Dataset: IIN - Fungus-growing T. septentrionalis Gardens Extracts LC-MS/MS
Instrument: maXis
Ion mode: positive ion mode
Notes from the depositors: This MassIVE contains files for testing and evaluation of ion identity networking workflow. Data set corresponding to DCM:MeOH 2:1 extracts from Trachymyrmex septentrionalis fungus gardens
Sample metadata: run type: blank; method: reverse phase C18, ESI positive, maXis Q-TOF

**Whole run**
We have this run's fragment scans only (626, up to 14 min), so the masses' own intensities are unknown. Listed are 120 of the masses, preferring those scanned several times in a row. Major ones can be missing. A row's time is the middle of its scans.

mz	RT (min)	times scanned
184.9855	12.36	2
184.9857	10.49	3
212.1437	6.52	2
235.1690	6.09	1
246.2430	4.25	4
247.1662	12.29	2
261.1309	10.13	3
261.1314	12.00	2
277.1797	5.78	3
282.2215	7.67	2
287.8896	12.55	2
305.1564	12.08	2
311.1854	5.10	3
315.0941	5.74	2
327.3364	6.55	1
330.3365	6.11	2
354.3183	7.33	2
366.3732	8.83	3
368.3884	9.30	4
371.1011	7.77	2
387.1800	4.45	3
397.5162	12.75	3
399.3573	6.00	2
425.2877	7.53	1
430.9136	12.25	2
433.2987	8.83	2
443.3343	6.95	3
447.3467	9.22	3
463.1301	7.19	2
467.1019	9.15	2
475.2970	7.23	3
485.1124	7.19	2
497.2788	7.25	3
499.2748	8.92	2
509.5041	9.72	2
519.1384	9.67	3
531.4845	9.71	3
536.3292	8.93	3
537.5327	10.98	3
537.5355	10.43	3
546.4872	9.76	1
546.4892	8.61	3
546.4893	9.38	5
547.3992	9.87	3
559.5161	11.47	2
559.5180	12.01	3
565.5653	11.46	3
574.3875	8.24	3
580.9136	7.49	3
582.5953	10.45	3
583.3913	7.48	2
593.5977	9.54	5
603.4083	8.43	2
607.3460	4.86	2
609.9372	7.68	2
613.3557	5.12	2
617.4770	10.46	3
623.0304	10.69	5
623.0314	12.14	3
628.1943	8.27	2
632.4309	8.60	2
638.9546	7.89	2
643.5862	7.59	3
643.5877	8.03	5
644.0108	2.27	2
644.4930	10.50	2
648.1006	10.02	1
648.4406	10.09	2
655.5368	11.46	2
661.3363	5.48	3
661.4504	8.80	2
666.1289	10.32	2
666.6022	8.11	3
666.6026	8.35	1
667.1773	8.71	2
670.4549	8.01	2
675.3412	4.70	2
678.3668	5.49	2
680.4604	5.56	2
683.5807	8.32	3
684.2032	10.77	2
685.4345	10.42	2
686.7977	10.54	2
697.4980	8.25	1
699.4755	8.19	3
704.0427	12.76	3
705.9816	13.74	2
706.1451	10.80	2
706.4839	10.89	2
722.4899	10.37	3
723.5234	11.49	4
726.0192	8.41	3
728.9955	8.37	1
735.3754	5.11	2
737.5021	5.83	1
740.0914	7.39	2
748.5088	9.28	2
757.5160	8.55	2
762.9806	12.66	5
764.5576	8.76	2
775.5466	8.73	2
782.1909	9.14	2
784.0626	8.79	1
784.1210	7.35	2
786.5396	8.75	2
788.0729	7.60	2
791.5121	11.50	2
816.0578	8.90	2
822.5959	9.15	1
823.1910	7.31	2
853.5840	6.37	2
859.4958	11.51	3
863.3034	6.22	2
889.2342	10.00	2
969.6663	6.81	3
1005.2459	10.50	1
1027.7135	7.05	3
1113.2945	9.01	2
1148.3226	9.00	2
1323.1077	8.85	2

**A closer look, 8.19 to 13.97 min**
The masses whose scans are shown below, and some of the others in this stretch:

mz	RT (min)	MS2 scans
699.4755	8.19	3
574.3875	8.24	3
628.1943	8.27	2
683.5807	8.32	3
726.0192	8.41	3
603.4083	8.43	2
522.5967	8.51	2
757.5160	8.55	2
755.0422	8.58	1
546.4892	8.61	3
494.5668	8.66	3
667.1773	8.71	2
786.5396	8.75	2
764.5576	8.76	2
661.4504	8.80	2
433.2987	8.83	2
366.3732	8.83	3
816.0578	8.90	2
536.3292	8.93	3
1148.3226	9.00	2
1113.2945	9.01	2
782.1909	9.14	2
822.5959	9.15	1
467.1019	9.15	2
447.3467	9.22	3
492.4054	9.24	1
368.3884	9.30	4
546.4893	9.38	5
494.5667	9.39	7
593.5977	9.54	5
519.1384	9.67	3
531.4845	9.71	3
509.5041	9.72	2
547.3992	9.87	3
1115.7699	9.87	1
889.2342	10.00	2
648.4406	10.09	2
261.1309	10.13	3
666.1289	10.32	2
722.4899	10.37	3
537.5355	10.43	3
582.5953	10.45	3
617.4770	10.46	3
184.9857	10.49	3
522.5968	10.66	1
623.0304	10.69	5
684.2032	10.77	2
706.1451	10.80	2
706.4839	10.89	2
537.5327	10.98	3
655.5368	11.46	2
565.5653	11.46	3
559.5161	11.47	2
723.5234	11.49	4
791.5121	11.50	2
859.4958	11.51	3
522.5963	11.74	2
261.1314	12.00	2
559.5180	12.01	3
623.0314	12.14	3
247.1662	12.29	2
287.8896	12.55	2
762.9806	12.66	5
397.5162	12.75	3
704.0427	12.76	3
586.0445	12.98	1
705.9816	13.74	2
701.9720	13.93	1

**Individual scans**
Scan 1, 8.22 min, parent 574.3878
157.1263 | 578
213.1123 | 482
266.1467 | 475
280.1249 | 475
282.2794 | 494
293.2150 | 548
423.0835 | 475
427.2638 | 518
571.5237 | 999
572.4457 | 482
No formula scored well. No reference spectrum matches.

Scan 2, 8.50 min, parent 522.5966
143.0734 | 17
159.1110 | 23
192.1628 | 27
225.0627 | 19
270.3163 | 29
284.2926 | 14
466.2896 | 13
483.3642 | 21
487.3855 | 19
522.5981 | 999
Best ion formula, uncertain: C36H76N+.

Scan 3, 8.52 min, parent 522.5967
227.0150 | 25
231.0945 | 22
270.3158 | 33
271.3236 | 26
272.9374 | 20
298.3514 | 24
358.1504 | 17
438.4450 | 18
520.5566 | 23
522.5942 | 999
Best ion formula, uncertain: C36H76N+.

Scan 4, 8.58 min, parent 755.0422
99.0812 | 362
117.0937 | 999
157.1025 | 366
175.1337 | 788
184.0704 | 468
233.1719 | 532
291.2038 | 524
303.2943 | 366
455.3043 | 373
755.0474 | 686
Small ions: 99.0812 C6H11O+. No formula scored well. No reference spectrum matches.

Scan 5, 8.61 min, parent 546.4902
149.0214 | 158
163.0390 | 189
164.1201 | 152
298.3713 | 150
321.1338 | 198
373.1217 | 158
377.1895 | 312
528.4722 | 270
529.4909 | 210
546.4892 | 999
No formula scored well. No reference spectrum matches.

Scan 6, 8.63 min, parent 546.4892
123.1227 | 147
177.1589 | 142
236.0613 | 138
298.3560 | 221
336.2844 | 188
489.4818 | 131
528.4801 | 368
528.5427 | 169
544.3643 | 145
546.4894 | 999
Neutral losses: H2O to 528.4801. No formula scored well. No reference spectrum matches.

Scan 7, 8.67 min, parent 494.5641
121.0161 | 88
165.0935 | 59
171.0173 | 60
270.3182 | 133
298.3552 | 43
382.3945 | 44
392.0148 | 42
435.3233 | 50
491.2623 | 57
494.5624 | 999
Best ion formula, uncertain: C34H72N+.

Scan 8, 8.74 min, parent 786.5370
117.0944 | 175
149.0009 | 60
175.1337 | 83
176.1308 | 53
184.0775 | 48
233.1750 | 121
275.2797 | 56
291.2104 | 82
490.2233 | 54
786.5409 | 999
Best ion formula, uncertain: C44H78NNaO7P+. This ion alone may not settle the call.

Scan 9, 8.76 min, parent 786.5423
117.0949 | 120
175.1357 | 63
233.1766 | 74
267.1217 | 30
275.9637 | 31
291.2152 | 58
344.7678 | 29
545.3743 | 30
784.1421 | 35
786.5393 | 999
Best ion formula, uncertain: C44H78NNaO7P+. This ion alone may not settle the call.

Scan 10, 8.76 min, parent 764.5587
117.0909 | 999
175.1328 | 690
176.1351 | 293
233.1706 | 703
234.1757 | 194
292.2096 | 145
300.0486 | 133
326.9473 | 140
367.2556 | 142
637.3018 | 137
Assigned ions: 175.1328 C9H19O3+, 117.0909 C6H13O2+. C44H79NO7P+; most likely C44H80NO8P as [M+H-H2O]+. No structure assigned.

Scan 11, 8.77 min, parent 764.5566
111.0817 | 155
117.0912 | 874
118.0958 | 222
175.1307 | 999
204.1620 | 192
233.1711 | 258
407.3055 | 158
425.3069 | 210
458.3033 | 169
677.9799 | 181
Best ion formula, uncertain: C44H79NO7P+. A better scan would help confirm this.

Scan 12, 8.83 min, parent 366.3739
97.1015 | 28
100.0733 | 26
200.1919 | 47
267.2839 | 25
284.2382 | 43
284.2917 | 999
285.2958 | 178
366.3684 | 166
Composition C24H48NO+; not identified further. A better scan would help confirm this. Much of the strong signal is not assigned to this ion.

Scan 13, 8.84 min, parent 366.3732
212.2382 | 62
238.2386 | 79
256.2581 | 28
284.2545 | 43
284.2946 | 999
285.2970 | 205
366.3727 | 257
Fragment formulas: 284.2946 C18H38NO+, 212.2382 C14H30N+. Best ion formula, uncertain: C24H48NO+.
Possible structures for C24H47NO [M+H]+ (probability): N-cyclohexyloctadecanamide, CCCCCCCCCCCCCCCCCC(=O)NC1CCCCC1: 0.22 | N-cyclohexyl-7-ethyl-2-pentylundecanamide, CCCCCC(CCCCC(CC)CCCC)C(=O)NC1CCCCC1: 0.03 | N-(3-ethylcyclobutyl)octadecanamide, CCCCCCCCCCCCCCCCCC(=O)NC1CC(CC)C1: 0.03 | other: 0.72

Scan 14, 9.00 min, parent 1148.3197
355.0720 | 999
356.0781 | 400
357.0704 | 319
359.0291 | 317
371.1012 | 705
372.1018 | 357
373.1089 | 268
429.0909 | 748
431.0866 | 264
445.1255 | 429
Reads as siloxane background ion.

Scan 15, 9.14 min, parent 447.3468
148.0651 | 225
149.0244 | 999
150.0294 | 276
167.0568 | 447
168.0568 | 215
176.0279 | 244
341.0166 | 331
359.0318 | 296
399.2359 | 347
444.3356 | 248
[M+H]+ of C28H46O4; a weak lead is Didecyl phthalate, CCCCCCCCCCOC(=O)c1ccccc1C(=O)OCCCCCCCCCC or something close to it. Much of the strong signal is not assigned to this ion.

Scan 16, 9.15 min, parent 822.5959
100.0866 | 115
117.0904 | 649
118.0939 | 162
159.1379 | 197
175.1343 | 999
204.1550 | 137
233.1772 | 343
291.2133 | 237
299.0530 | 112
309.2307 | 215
Best ion formula, uncertain: C47H85NO8P+. The call may need more than this one scan.

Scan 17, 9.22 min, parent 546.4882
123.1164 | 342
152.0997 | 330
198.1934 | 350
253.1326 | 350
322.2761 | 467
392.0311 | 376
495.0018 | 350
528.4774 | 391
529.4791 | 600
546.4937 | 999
Neutral losses: H2O to 528.4774. Small ions: 123.1164 C9H15+. No formula scored well. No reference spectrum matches.

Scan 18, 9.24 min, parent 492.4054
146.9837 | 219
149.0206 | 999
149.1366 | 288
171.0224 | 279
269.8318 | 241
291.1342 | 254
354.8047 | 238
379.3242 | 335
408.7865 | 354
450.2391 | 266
Best ion formula, uncertain: C30H54NO4+. Much of the strong signal is not assigned to this ion.

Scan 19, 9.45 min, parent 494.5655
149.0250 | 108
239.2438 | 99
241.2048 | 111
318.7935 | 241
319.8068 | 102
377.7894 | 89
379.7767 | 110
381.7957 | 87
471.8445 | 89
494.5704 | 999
Best ion formula, uncertain: C34H72N+. The call may need more than this one scan.

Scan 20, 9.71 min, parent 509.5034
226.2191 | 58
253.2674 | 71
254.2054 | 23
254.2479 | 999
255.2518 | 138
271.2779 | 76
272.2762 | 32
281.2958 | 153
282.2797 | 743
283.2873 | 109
C32H65N2O2+; most likely C32H64N2O2 as [M+H]+. No structure assigned. Likely class: Fatty Acyls.
Possible structures for C32H64N2O2 [M+H]+ (probability): N-[2-(tetradecanoylamino)ethyl]hexadecanamide, CCCCCCCCCCCCCCCC(=O)NCCNC(=O)CCCCCCCCCCCCC: 0.50 | other: 0.50

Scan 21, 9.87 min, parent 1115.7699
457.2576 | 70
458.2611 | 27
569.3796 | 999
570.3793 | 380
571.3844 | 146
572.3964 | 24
Composition C66H108NaO12+; not identified further. This ion alone may not settle the call. Much of the strong signal is not assigned to this ion.

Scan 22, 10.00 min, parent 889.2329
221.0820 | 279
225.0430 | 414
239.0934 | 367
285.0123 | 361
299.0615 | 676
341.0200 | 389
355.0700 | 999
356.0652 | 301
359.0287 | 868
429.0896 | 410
Reads as siloxane background ion.

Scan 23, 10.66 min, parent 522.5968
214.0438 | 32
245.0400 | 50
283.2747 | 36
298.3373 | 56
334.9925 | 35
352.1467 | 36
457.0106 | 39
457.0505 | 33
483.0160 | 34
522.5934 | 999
Best ion formula, uncertain: C36H76N+.

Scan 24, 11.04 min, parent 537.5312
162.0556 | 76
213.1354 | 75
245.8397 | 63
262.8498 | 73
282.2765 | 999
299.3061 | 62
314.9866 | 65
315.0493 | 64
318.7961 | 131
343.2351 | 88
[M+H]+ of C34H68N2O2; a weak lead is N-[2-(hexadecanoylamino)ethyl]hexadecanamide, CCCCCCCCCCCCCCCC(=O)NCCNC(=O)CCCCCCCCCCCCCCC or something close to it. Likely class: Fatty Acyls. A better scan would help confirm this.

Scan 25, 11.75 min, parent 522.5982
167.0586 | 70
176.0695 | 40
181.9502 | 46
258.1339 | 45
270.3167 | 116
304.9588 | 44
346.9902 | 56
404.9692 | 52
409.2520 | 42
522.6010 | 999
Best ion formula, uncertain: C36H76N+.

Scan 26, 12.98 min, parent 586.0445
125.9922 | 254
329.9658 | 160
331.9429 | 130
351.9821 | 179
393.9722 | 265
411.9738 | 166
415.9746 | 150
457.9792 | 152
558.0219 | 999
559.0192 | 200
Ranked ion formulas (unconfirmed): C15H23N3NaO16P2+ 0.09. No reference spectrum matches.

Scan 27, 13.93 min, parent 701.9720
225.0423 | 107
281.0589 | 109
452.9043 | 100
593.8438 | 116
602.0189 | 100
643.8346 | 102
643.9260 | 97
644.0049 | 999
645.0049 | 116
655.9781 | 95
Formula only (level 4): C20H23BrFNO18, [M+K]+.

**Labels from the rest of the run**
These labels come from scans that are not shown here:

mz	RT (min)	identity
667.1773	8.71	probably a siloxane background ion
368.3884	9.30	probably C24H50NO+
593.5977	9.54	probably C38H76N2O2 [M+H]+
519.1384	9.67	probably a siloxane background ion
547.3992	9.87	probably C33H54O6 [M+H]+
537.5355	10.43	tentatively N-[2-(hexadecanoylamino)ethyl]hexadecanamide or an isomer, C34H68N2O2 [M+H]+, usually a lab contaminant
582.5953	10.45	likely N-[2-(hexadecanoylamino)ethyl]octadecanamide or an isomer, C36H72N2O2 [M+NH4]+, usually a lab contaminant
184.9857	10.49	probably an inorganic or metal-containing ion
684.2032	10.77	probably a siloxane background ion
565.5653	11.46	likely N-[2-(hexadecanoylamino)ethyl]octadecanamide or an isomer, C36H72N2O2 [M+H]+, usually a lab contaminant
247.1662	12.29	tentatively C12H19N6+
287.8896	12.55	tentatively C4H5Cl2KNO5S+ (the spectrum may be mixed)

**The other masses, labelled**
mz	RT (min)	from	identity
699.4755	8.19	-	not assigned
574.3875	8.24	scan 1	not assigned
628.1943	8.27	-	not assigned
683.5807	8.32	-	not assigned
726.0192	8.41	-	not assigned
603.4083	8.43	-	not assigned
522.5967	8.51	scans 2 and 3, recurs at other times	tentatively C36H76N+ (perhaps background, or a peak's tail)
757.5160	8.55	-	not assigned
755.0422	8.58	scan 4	not assigned
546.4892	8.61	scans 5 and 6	not assigned
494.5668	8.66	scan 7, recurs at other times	tentatively C34H72N+ (perhaps background, or a peak's tail)
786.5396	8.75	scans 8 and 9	tentatively C44H78NNaO7P+
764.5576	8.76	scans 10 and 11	probably C44H80NO8P [M+H-H2O]+
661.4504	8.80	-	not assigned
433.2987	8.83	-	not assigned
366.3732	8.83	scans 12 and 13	probably C24H48NO+ (the spectrum may be mixed)
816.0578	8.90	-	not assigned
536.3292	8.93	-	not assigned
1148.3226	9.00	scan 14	probably a siloxane background ion
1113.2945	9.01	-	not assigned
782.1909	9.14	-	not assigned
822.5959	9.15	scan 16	tentatively C47H85NO8P+
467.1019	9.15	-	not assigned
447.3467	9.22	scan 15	tentatively Didecyl phthalate or an isomer, C28H46O4 [M+H]+ (the spectrum may be mixed), usually a lab contaminant
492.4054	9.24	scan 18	tentatively C30H54NO4+ (the spectrum may be mixed)
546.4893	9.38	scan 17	not assigned
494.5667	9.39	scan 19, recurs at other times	tentatively C34H72N+ (perhaps background, or a peak's tail)
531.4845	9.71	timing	probably [M+Na]+ of the molecule that gives 509.5041 (C32H64N2O2)
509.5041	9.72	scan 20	probably C32H64N2O2 [M+H]+
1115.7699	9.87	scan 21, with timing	probably [2M+Na]+ of the molecule that gives 547.3992 (C33H54O6)
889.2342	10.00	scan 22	probably a siloxane background ion
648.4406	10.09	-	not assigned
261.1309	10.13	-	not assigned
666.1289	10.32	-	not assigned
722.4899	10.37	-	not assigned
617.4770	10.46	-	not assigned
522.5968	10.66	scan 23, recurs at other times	tentatively C36H76N+ (perhaps background, or a peak's tail)
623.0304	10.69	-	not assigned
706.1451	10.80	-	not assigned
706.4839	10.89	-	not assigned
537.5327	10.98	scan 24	tentatively N-[2-(hexadecanoylamino)ethyl]hexadecanamide or an isomer, C34H68N2O2 [M+H]+, usually a lab contaminant
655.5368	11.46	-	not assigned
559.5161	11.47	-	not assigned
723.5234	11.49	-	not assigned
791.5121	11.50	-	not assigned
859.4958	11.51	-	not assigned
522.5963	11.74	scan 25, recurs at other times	tentatively C36H76N+ (perhaps background, or a peak's tail)
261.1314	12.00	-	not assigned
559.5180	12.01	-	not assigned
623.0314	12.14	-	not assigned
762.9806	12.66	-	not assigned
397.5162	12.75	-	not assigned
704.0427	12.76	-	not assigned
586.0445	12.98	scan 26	not assigned
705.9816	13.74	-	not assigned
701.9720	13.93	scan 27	probably C20H23BrFNO18 [M+K]+

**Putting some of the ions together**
- At 9.72 min, 2 masses probably come from one molecule, C32H64N2O2: 509.5041 [M+H]+ and 531.4845 [M+Na]+.
- At 9.87 min, 2 masses probably come from one molecule, C33H54O6: 547.3992 [M+H]+ and 1115.7699 [2M+Na]+.